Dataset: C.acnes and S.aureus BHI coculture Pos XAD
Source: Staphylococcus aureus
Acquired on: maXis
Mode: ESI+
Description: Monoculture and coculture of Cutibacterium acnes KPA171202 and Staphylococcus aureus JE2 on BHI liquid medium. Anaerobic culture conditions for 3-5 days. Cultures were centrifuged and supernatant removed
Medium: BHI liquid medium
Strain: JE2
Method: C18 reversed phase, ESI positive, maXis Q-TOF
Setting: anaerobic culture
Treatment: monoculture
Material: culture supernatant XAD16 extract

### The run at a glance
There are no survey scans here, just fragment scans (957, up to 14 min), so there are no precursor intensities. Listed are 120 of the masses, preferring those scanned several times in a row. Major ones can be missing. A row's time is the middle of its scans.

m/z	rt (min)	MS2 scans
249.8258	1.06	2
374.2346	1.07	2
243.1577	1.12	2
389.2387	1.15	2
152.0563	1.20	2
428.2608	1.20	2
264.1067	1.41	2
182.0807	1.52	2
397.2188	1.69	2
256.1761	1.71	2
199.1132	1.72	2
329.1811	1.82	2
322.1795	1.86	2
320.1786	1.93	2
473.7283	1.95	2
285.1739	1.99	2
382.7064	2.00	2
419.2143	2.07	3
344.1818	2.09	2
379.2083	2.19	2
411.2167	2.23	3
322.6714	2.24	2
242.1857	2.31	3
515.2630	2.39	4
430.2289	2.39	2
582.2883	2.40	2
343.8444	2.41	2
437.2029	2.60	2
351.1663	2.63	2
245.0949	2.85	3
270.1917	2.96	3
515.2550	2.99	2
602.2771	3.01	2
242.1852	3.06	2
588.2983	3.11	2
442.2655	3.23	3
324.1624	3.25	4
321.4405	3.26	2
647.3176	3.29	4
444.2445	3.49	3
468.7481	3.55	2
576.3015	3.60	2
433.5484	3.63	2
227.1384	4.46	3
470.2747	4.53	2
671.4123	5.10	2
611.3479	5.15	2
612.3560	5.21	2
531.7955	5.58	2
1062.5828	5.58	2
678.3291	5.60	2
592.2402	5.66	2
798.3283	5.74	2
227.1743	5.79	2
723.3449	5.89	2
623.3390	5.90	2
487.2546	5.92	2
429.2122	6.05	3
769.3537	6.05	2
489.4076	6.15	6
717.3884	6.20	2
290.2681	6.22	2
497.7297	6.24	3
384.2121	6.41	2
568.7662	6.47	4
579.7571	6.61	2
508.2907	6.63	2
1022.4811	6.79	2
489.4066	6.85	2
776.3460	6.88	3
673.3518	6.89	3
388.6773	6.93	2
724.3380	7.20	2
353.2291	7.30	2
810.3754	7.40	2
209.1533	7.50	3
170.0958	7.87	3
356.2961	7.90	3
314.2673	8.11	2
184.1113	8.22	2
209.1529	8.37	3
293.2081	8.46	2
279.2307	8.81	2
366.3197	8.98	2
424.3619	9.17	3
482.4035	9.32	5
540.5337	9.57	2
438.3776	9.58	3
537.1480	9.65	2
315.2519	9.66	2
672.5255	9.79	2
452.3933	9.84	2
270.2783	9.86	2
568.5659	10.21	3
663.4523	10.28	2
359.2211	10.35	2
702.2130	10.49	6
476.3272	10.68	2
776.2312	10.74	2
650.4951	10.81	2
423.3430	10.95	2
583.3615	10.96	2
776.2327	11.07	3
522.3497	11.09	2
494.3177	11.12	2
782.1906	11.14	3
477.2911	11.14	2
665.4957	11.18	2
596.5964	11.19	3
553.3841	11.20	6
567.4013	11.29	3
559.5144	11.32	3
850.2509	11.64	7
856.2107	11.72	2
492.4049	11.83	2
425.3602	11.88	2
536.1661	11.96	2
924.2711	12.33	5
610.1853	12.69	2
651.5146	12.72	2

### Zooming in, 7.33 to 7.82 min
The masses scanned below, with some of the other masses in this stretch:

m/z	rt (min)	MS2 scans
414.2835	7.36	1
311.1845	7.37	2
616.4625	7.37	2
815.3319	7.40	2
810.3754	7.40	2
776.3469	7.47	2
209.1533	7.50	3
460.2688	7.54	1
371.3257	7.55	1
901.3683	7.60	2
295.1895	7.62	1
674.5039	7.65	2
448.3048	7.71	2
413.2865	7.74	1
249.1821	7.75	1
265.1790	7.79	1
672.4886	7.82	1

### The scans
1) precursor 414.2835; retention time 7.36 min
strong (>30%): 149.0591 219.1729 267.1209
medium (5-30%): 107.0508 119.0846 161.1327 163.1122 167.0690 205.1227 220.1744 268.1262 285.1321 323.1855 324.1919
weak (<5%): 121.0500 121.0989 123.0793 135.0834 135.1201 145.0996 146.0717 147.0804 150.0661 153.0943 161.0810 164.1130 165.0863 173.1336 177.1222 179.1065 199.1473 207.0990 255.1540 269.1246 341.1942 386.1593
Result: Ion formula C22H40NO6+; adduct and structure open. Some main peaks are unassigned, so the spectrum may be mixed.

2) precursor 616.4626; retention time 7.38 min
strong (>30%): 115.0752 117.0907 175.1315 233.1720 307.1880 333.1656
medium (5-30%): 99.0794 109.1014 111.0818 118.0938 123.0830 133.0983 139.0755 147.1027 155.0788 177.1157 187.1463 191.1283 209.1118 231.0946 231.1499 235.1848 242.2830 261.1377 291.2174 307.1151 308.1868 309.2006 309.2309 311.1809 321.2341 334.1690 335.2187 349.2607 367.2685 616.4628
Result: Ion formula probably C30H66NO11+. Confidence 0.58.
Peak assignments:
- 616.4628: C30H66NO11+ precursor
- 367.2685: C18H39O7+
- 335.2187: C20H31O4+
- 307.1880: C18H27O4+
- 291.2174: C15H31O5+
- 242.2830: C16H36N+
- 191.1283: C9H19O4+
- 175.1315: C9H19O3+
- 139.0755: C8H11O2+
- 117.0907: C6H13O2+
- 115.0752: C6H11O2+
- 109.1014: C8H13+
- 99.0794: C6H11O+

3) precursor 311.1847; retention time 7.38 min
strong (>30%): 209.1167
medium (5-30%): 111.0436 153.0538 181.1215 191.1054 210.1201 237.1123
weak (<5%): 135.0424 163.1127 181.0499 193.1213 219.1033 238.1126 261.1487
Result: Likely formula C17H26O5 ([M+H]+, ion C17H27O5+). Confidence 0.90.
Peak assignments:
- 237.1123: C13H17O4+ (C4H10O lost)
- 209.1167: C12H17O3+ (C5H10O2 lost)
- 191.1054: C12H15O2+ (C5H12O3 lost)
- 181.1215: C11H17O2+ (C6H10O3 lost)
- 153.0538: C8H9O3+ (C9H18O2 lost)
- 111.0436: C6H7O2+

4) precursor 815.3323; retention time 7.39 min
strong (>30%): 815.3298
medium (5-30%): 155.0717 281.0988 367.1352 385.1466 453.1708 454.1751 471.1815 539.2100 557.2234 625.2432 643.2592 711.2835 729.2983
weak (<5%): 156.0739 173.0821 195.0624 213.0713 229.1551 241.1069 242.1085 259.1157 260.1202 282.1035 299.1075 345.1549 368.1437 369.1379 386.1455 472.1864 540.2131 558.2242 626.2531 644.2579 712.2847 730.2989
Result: Likely CC(O)CC(=O)OC(C)CC(=O)OC(C)CC(=O)OC(C)CC(=O)OC(C)CC(=O)OC(C)CC(=O)OC(C)CC(=O)OC(C)CC(=O)OC(C)CC(=O)O (C36H56O19, [M+Na]+). Confidence 0.75.
Peak assignments:
- 815.3298: C36H56NaO19+ precursor
- 729.2983: C34H49O17+
- 453.1708: C20H30NaO10+
- 345.1549: C16H25O8+
- 281.0988: C12H18NaO6+
- 241.1069: C12H17O5+
- 229.1551: C14H22NaO+
- 213.0713: C8H14NaO5+
- 195.0624: C8H12NaO4+
Ranked candidates for C36H56O19 [M+Na]+:
- CC(O)CC(=O)OC(C)CC(=O)OC(C)CC(=O)OC(C)CC(=O)OC(C)CC(=O)OC(C)CC(=O)OC(C)CC(=O)OC(C)CC(=O)OC(C)CC(=O)O, p=75%
- other, p=25%

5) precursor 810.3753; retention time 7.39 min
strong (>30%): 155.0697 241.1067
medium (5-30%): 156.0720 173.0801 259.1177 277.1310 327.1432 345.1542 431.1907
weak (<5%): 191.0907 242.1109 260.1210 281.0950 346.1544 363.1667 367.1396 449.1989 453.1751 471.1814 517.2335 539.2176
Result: Appears at about the same time as scan 4, and together they fit one molecule, C36H56O19, as [M+Na]+ there and [M+NH4]+ here. Likely CC(O)CC(=O)OC(C)CC(=O)OC(C)CC(=O)OC(C)CC(=O)OC(C)CC(=O)OC(C)CC(=O)OC(C)CC(=O)OC(C)CC(=O)OC(C)CC(=O)O (C36H56O19, [M+NH4]+). Confidence 0.73. Class: Carboxylic acids and derivatives.
Peak assignments:
- 453.1751: C22H29O10+
- 431.1907: C20H31O10+
- 345.1542: C16H25O8+
- 327.1432: C16H23O7+
- 259.1177: C12H19O6+
- 241.1067: C12H17O5+
- 191.0907: C8H15O5+
- 173.0801: C8H13O4+
- 155.0697: C8H11O3+
Ranked candidates for C36H56O19 [M+NH4]+:
- CC(O)CC(=O)OC(C)CC(=O)OC(C)CC(=O)OC(C)CC(=O)OC(C)CC(=O)OC(C)CC(=O)OC(C)CC(=O)OC(C)CC(=O)OC(C)CC(=O)O, p=73%
- other, p=27%

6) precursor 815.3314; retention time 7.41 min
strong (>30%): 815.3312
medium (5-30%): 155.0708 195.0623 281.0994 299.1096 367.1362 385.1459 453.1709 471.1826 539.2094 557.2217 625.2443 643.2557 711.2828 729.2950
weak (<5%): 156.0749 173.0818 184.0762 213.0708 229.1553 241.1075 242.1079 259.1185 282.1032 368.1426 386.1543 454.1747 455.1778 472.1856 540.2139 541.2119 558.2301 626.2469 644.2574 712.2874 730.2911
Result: Likely CC(O)CC(=O)OC(C)CC(=O)OC(C)CC(=O)OC(C)CC(=O)OC(C)CC(=O)OC(C)CC(=O)OC(C)CC(=O)OC(C)CC(=O)OC(C)CC(=O)O (C36H56O19, [M+Na]+). Confidence 0.76.
Peak assignments:
- 815.3312: C36H56NaO19+ precursor
- 558.2301: C26H38O13+•
- 453.1709: C20H30NaO10+
- 368.1426: C16H25NaO8+•
- 241.1075: C12H17O5+
- 229.1553: C14H22NaO+
- 195.0623: C8H12NaO4+
Ranked candidates for C36H56O19 [M+Na]+:
- CC(O)CC(=O)OC(C)CC(=O)OC(C)CC(=O)OC(C)CC(=O)OC(C)CC(=O)OC(C)CC(=O)OC(C)CC(=O)OC(C)CC(=O)OC(C)CC(=O)O, p=76%
- other, p=24%

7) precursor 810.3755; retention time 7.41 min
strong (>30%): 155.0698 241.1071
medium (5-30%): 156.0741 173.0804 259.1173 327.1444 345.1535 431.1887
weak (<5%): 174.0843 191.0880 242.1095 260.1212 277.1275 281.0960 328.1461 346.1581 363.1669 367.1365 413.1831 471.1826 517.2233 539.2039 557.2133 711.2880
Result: Appears at about the same time as scan 4, and together they fit one molecule, C36H56O19, as [M+Na]+ there and [M+NH4]+ here. Likely CC(O)CC(=O)OC(C)CC(=O)OC(C)CC(=O)OC(C)CC(=O)OC(C)CC(=O)OC(C)CC(=O)OC(C)CC(=O)OC(C)CC(=O)OC(C)CC(=O)O (C36H56O19, [M+NH4]+). Confidence 0.73. Class: Carboxylic acids and derivatives.
Peak assignments:
- 431.1887: C20H31O10+
- 345.1535: C16H25O8+
- 327.1444: C16H23O7+
- 277.1275: C12H21O7+
- 259.1173: C12H19O6+
- 241.1071: C12H17O5+
- 173.0804: C8H13O4+
- 155.0698: C8H11O3+
Ranked candidates for C36H56O19 [M+NH4]+:
- CC(O)CC(=O)OC(C)CC(=O)OC(C)CC(=O)OC(C)CC(=O)OC(C)CC(=O)OC(C)CC(=O)OC(C)CC(=O)OC(C)CC(=O)OC(C)CC(=O)O, p=73%
- other, p=27%

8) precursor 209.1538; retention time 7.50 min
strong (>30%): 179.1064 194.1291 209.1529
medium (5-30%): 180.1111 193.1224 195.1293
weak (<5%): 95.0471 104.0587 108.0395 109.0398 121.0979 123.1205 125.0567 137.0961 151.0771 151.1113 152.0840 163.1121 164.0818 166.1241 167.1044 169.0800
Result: Likely formula C13H20O2 ([M+H]+, ion C13H21O2+). Confidence 0.95.
Peak assignments:
- 209.1529: C13H21O2+ precursor
- 194.1291: C12H18O2+•
- 193.1224: C12H17O2+ (CH4 lost)
- 179.1064: C11H15O2+ (C2H6 lost)
- 137.0961: C9H13O+ (C4H8O lost)

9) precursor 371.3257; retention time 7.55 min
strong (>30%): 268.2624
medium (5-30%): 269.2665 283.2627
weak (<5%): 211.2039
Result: Ion formula C21H43N2O3+; adduct and structure open. Confidence 1.00.
Peak assignments:
- 283.2627: C18H35O2+ (C3H8N2O lost)
- 268.2624: C17H34NO+ (C4H9NO2 lost)

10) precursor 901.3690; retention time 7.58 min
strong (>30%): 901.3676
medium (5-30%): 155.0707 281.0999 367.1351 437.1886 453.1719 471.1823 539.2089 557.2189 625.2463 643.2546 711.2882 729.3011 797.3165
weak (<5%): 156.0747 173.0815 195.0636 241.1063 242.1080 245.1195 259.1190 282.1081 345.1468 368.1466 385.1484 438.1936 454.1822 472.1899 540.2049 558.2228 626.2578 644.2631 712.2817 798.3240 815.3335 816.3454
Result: Likely CC(O)CC(=O)OC(C)CC(=O)OC(C)CC(=O)OC(C)CC(=O)OC(C)CC(=O)OC(C)CC(=O)OC(C)CC(=O)OC(C)CC(=O)OC(C)CC(=O)OC(C)CC(=O)O (C40H62O21, [M+Na]+). Confidence 0.72. Class: Carboxylic acids and derivatives.
Peak assignments:
- 901.3676: C40H62NaO21+ precursor
- 815.3335: C38H55O19+
- 540.2049: C22H36O15+•
- 385.1484: C18H25O9+
- 368.1466: C18H24O8+•
- 367.1351: C16H24NaO8+
- 242.1080: C19H14+•
- 241.1063: C12H17O5+
- 195.0636: C10H11O4+
- 155.0707: C8H11O3+
Ranked candidates for C40H62O21 [M+Na]+:
- CC(O)CC(=O)OC(C)CC(=O)OC(C)CC(=O)OC(C)CC(=O)OC(C)CC(=O)OC(C)CC(=O)OC(C)CC(=O)OC(C)CC(=O)OC(C)CC(=O)OC(C)CC(=O)O, p=72%
- other, p=28%

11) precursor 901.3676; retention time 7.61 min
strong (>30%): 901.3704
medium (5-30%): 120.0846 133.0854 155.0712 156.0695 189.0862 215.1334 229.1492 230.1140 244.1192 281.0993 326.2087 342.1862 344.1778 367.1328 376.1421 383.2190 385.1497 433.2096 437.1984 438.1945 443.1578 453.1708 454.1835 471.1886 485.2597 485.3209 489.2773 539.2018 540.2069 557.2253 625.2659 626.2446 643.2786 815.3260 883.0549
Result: Likely CC(O)CC(=O)OC(C)CC(=O)OC(C)CC(=O)OC(C)CC(=O)OC(C)CC(=O)OC(C)CC(=O)OC(C)CC(=O)OC(C)CC(=O)OC(C)CC(=O)OC(C)CC(=O)O (C40H62O21, [M+Na]+). Confidence 0.71. Class: Carboxylic acids and derivatives. A better scan would help confirm this.
Peak assignments:
- 901.3704: C40H62NaO21+ precursor
- 557.2253: C19H41O18+
- 485.2597: C21H41O12+
- 454.1835: C22H30O10+•
- 385.1497: C18H25O9+
- 326.2087: C18H30O5+•
- 133.0854: C6H13O3+ from *C(C)OC(=O)CC(C)O
Ranked candidates for C40H62O21 [M+Na]+:
- CC(O)CC(=O)OC(C)CC(=O)OC(C)CC(=O)OC(C)CC(=O)OC(C)CC(=O)OC(C)CC(=O)OC(C)CC(=O)OC(C)CC(=O)OC(C)CC(=O)OC(C)CC(=O)O, p=71%
- other, p=29%

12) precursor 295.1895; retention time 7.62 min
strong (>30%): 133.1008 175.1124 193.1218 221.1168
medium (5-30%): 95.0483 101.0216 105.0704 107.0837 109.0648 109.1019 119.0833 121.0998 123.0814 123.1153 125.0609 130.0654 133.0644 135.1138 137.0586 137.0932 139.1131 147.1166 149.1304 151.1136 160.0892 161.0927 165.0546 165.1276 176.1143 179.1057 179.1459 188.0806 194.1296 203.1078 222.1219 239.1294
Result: Likely formula C17H26O4 ([M+H]+, ion C17H27O4+). Confidence 0.87.
Peak assignments:
- 221.1168: C13H17O3+ (C4H10O lost)
- 194.1296: C12H18O2+•
- 193.1218: C12H17O2+ (C5H10O2 lost)
- 179.1057: C11H15O2+ (C6H12O2 lost)
- 165.1276: C11H17O+ (C6H10O3 lost)
- 165.0546: C9H9O3+ (C8H18O lost)
- 147.1166: C11H15+ (C6H12O4 lost)
- 137.0586: C8H9O2+ (C9H18O2 lost)
- 133.1008: C10H13+ (C7H14O4 lost)
- 133.0644: C9H9O+ (C8H18O3 lost)
- 121.0998: C9H13+ (C8H14O4 lost)
- 109.0648: C7H9O+ (C10H18O3 lost)
- 105.0704: C8H9+ (C9H18O4 lost)
- 95.0483: C6H7O+

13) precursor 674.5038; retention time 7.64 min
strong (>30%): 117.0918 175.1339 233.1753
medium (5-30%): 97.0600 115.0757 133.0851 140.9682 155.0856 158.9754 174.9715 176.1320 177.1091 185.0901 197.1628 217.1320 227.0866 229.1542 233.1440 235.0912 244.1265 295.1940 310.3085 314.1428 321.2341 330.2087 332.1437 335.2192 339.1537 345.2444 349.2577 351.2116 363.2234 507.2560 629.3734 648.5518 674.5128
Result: Ion formula probably C33H72NO12+. This spectrum alone may not be enough to confirm it.

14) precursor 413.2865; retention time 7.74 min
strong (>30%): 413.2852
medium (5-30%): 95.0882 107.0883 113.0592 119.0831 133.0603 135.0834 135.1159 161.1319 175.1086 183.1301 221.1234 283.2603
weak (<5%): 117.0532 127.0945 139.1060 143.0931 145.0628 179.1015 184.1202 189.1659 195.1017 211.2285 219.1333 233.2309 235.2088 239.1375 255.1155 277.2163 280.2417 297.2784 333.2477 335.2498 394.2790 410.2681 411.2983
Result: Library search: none. Formula: undetermined. By mass alone: 161.1319 C12H17+, 135.1159 C10H15+.

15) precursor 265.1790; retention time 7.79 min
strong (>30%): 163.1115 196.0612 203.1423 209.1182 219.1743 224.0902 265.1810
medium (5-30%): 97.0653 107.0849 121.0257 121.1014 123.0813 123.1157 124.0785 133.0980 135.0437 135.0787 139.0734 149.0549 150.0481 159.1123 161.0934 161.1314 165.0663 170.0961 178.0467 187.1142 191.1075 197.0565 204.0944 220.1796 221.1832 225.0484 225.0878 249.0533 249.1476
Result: Likely formula C16H24O3 ([M+H]+, ion C16H25O3+).

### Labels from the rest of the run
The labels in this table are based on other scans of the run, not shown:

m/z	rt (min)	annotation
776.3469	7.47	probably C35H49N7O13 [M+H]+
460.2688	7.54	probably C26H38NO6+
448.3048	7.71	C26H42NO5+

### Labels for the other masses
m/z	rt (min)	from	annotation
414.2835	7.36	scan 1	probably C22H40NO6+ (the spectrum may be mixed)
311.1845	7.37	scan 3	probably C17H26O5 [M+H]+
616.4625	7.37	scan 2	tentatively C30H66NO11+
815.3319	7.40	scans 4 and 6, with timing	probably [M+Na]+ of the molecule that gives 810.3754 (C36H56O19), usually a lab contaminant
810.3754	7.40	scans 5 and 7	likely CC(O)CC(=O)OC(C)CC(=O)OC(C)CC(=O)OC(C)CC(=O)OC(C)CC(=O)OC(C)CC(=O)OC(C)CC(=O)OC(C)CC(=O)OC(C)CC(=O)O, C36H56O19 [M+NH4]+, usually a lab contaminant
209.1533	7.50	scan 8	probably C13H20O2 [M+H]+
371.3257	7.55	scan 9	C21H43N2O3+
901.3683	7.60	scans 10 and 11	likely CC(O)CC(=O)OC(C)CC(=O)OC(C)CC(=O)OC(C)CC(=O)OC(C)CC(=O)OC(C)CC(=O)OC(C)CC(=O)OC(C)CC(=O)OC(C)CC(=O)OC(C)CC(=O)O, C40H62O21 [M+Na]+
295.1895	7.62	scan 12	probably C17H26O4 [M+H]+
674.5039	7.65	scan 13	tentatively C33H72NO12+
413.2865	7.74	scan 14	unlabelled
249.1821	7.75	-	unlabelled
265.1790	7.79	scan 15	probably C16H24O3 [M+H]+
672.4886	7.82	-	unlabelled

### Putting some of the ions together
- At 7.40 min, 2 masses probably come from one molecule, likely CC(O)CC(=O)OC(C)CC(=O)OC(C)CC(=O)OC(C)CC(=O)OC(C)CC(=O)OC(C)CC(=O)OC(C)CC(=O)OC(C)CC(=O)OC(C)CC(=O)O (C36H56O19), usually a lab contaminant: 810.3754 [M+NH4]+ and 815.3319 [M+Na]+.